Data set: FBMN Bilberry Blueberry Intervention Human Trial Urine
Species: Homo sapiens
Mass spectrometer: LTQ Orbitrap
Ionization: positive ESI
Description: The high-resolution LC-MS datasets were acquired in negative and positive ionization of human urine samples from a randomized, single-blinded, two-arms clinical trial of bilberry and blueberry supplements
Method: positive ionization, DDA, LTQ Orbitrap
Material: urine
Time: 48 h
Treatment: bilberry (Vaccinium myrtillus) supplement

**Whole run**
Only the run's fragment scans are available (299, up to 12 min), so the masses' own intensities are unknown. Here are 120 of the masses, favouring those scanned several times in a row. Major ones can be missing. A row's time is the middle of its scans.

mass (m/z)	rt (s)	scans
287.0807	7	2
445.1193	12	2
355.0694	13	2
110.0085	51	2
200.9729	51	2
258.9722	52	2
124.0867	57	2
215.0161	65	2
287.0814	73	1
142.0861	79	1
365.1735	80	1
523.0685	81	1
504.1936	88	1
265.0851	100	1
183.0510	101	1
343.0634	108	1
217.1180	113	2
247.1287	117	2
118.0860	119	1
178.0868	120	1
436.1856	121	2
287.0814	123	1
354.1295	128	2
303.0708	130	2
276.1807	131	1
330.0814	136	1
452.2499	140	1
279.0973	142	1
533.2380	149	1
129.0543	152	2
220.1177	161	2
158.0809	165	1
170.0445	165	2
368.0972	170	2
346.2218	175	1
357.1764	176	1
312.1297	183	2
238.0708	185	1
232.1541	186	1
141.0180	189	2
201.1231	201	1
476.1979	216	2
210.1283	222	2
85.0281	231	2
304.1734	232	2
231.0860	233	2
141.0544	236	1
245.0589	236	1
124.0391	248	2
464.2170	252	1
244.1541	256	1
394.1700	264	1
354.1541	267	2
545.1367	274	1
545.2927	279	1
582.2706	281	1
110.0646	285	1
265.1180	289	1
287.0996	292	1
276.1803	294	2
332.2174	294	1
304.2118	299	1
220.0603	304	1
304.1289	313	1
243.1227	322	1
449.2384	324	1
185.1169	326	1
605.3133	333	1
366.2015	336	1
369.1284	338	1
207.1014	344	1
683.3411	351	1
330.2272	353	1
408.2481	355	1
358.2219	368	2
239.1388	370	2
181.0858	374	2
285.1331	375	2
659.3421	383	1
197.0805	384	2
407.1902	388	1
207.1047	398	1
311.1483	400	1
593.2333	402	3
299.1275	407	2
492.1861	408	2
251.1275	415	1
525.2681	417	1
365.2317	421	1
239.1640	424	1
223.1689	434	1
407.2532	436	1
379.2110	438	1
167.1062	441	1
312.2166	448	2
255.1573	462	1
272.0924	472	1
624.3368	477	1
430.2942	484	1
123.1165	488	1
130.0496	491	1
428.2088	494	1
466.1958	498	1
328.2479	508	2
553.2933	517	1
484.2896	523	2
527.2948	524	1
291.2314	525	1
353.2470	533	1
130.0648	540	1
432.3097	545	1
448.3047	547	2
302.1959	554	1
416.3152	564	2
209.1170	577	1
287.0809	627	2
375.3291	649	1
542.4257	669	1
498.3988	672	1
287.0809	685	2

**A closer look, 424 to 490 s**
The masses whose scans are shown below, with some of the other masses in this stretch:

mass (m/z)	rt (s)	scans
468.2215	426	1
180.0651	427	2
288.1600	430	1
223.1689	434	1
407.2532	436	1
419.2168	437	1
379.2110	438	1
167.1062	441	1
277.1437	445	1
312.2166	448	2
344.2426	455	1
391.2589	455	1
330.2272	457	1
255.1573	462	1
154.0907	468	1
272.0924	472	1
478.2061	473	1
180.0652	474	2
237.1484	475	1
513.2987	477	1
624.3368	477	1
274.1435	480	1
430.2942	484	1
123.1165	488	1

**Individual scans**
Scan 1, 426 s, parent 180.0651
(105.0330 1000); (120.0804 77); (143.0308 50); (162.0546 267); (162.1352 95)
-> Mass differences fit H2O to 162.0546, C2H5NO2 to 105.0330. Assigned ions: 162.0546 C9H8NO2+, 105.0330 C7H5O+. [M+H]+ of C9H9NO3; best candidate, uncertain: Hippuric acid, O=C(O)CNC(=O)c1ccccc1. Likely class: Benzene and substituted derivatives.
Possible structures for C9H9NO3 [M+H]+ (probability):
Hippuric acid, O=C(O)CNC(=O)c1ccccc1 0.58
not listed 0.42

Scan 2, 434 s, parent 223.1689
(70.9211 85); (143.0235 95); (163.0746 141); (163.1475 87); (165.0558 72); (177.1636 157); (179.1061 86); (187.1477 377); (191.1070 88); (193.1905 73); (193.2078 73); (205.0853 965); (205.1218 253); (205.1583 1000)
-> Mass differences fit H2O to 205.1583, 2 H2O to 187.1477, CH2O2 to 177.1636. Fragment formulas: 205.1583 C14H21O+, 187.1477 C14H19+, 177.1636 C13H21+. C14H23O2+; most likely C14H22O2 as [M+H]+. No structure assigned.

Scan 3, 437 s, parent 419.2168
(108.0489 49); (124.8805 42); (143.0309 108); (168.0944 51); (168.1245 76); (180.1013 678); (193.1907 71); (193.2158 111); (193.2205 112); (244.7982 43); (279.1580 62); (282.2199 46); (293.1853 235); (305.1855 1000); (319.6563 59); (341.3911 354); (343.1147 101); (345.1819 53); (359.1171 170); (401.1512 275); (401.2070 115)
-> Fragment formulas: 305.1855 C17H25N2O3+, 293.1853 C16H25N2O3+, 180.1013 C10H14NO2+. Tentative composition C22H31N2O6+.

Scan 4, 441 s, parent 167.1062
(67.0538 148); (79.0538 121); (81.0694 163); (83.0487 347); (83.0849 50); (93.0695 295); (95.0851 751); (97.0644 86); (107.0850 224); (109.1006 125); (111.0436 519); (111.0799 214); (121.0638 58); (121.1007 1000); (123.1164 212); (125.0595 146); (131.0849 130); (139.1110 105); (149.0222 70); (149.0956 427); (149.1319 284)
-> Peaks explained: 121.1007 C9H13+, 95.0851 C7H11+. C10H15O2+; most likely C10H14O2 as [M+H]+. No structure assigned.

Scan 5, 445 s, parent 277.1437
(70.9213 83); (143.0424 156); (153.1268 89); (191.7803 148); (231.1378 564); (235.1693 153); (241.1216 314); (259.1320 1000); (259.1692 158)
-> Mass differences fit H2O to 259.1320, 2 H2O to 241.1216, CH2O2 to 231.1378. Assigned product ions: 259.1320 C16H19O3+, 241.1216 C16H17O2+, 231.1378 C15H19O2+, 153.1268 C10H17O+. Tentative composition C16H21O4+.

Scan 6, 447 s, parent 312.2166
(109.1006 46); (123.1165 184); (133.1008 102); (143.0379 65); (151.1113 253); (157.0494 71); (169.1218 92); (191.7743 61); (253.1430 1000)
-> Peaks explained: 253.1430 C14H21O4+, 151.1113 C10H15O+, 123.1165 C9H15+. Composition C17H30NO4+; not identified further. Likely class: Fatty Acyls.

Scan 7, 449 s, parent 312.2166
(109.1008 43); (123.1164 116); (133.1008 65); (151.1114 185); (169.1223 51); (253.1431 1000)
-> Assigned product ions: 253.1431 C14H21O4+, 151.1114 C10H15O+, 133.1008 C10H13+, 123.1164 C9H15+. Composition C17H30NO4+; not identified further. Likely class: Fatty Acyls.

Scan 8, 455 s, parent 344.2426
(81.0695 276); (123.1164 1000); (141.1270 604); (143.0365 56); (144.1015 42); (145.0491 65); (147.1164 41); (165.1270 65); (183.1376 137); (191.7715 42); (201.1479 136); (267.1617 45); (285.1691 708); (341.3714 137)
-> Fragments: 285.1691 C15H25O5+, 141.1270 C9H17O+, 123.1164 C9H15+. Composition C18H34NO5+; not identified further.

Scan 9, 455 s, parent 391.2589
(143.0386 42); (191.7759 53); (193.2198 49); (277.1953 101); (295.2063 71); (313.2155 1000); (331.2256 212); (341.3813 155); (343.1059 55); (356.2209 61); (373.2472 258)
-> Peaks explained: 373.2472 C22H33N2O3+, 331.2256 C21H31O3+, 313.2155 C21H29O2+, 277.1953 C21H25+. Composition C22H35N2O4+; not identified further.

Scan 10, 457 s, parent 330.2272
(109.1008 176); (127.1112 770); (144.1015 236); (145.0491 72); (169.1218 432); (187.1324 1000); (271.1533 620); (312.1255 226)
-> Mass differences fit C3H9N to 271.1533. Assigned ions: 187.1324 C10H19O3+, 127.1112 C8H15O+. Tentatively the lipid CAR 10:1;O (C17H31NO5, [M+H]+).

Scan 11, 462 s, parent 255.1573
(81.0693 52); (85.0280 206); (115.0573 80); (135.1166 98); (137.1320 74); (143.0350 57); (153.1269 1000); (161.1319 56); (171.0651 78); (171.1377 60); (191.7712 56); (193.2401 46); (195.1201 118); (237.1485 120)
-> Fragment formulas: 237.1485 C14H21O3+, 153.1269 C10H17O+, 85.0280 C4H5O2+. Tentative composition C14H23O4+.

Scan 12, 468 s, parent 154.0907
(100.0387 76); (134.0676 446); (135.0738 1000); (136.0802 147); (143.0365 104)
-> Mass differences fit H2O to 136.0802. Formula: undetermined. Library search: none.

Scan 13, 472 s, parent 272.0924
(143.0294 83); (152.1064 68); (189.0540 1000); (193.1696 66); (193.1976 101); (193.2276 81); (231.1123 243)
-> Tentative formulas, best first: C15H14NO4+ 0.17. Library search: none.

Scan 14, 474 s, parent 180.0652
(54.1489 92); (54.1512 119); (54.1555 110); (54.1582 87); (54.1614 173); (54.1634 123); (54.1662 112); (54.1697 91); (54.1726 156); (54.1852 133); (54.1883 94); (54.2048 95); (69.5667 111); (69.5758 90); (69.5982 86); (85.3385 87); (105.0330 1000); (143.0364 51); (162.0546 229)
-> Mass differences fit H2O to 162.0546, C2H5NO2 to 105.0330. Assigned product ions: 162.0546 C9H8NO2+, 105.0330 C7H5O+. C9H10NO3+; most likely C9H9NO3 as [M+H]+. No structure assigned.
Possible structures for C9H9NO3 [M+H]+ (probability):
Hippuric acid, O=C(O)CNC(=O)c1ccccc1 0.48
not listed 0.52

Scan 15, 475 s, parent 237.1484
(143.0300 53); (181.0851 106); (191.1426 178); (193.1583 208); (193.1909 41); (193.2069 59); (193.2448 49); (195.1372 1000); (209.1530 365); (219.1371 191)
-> Assigned product ions: 209.1530 C13H21O2+, 195.1372 C12H19O2+, 193.1583 C13H21O+. Composition C14H21O3+; not identified further.

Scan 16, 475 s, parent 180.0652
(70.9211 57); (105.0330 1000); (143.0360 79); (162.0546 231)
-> Mass differences fit H2O to 162.0546, C2H5NO2 to 105.0330. Peaks explained: 162.0546 C9H8NO2+, 105.0330 C7H5O+. [M+H]+ of C9H9NO3; best candidate, uncertain: Hippuric acid, O=C(O)CNC(=O)c1ccccc1.
Possible structures for C9H9NO3 [M+H]+ (probability):
Hippuric acid, O=C(O)CNC(=O)c1ccccc1 0.59
not listed 0.41

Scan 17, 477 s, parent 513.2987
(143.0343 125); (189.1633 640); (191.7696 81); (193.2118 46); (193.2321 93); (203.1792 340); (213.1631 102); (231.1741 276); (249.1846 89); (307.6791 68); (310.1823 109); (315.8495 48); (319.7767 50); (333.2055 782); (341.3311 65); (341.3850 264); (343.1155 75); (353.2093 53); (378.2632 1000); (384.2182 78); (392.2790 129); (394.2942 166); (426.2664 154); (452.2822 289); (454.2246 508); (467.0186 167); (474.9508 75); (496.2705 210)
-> Mass differences fit NH3 to 496.2705, C3H9N to 454.2246. Peaks explained: 454.2246 C23H36NO6S+, 452.2822 C25H42NO4S+, 378.2632 C22H36NO4+, 333.2055 C20H29O4+, 203.1792 C15H23+, 189.1633 C14H21+. Tentative composition C26H45N2O6S+.

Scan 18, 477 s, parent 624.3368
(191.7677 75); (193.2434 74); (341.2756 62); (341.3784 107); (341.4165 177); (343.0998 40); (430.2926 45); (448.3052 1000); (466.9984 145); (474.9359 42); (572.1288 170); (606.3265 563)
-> Mass differences fit H2O to 606.3265, C6H8O6 to 448.3052. Peaks explained: 606.3265 C32H48NO10+, 448.3052 C26H42NO5+, 430.2926 C26H40NO4+. Tentative composition C32H50NO11+.

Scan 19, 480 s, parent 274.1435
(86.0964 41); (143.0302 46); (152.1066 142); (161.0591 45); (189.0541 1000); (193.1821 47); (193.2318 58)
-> Assigned product ions: 189.0541 C11H9O3+, 161.0591 C10H9O2+, 152.1066 C9H14NO+. C16H20NO3+; most likely C16H19NO3 as [M+H]+. No structure assigned.
Possible structures for C16H19NO3 [M+H]+ (probability):
O=C(C=CC=Cc1ccc(O)c(O)c1)N1CCCCC1 0.49
CC1CCCN1C(=O)C=CC=Cc1ccc(O)c(O)c1 0.03
not listed 0.48

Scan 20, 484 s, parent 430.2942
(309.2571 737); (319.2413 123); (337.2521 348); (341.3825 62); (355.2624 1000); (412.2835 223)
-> Fragments: 412.2835 C26H38NO3+, 355.2624 C24H35O2+, 337.2521 C24H33O+, 309.2571 C23H33+. Composition C26H40NO4+; not identified further.

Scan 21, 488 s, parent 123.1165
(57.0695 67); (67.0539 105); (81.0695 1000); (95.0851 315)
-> Fragments: 95.0851 C7H11+, 81.0695 C6H9+. Composition C9H15+; not identified further.

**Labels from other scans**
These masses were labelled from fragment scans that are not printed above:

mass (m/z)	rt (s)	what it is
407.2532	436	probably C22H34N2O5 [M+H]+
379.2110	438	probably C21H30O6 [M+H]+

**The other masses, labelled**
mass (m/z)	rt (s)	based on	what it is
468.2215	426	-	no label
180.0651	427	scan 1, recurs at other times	tentatively Hippuric acid, C9H9NO3 [M+H]+ (perhaps background, or a peak's tail)
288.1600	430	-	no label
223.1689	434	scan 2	probably C14H22O2 [M+H]+
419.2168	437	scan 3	tentatively C22H31N2O6+
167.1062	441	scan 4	probably C10H14O2 [M+H]+
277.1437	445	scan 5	tentatively C16H21O4+
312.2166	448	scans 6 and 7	C17H30NO4+
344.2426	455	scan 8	C18H34NO5+
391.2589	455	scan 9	C22H35N2O4+
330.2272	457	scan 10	tentatively CAR 10:1;O, C17H31NO5 [M+H]+
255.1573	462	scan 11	tentatively C14H23O4+
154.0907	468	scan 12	no label
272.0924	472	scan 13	no label
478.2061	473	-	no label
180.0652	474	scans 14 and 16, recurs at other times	tentatively Hippuric acid, C9H9NO3 [M+H]+ (perhaps background, or a peak's tail)
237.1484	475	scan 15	C14H21O3+
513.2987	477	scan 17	tentatively C26H45N2O6S+
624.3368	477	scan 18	tentatively C32H50NO11+
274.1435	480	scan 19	probably C16H19NO3 [M+H]+
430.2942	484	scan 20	C26H40NO4+
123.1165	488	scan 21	C9H15+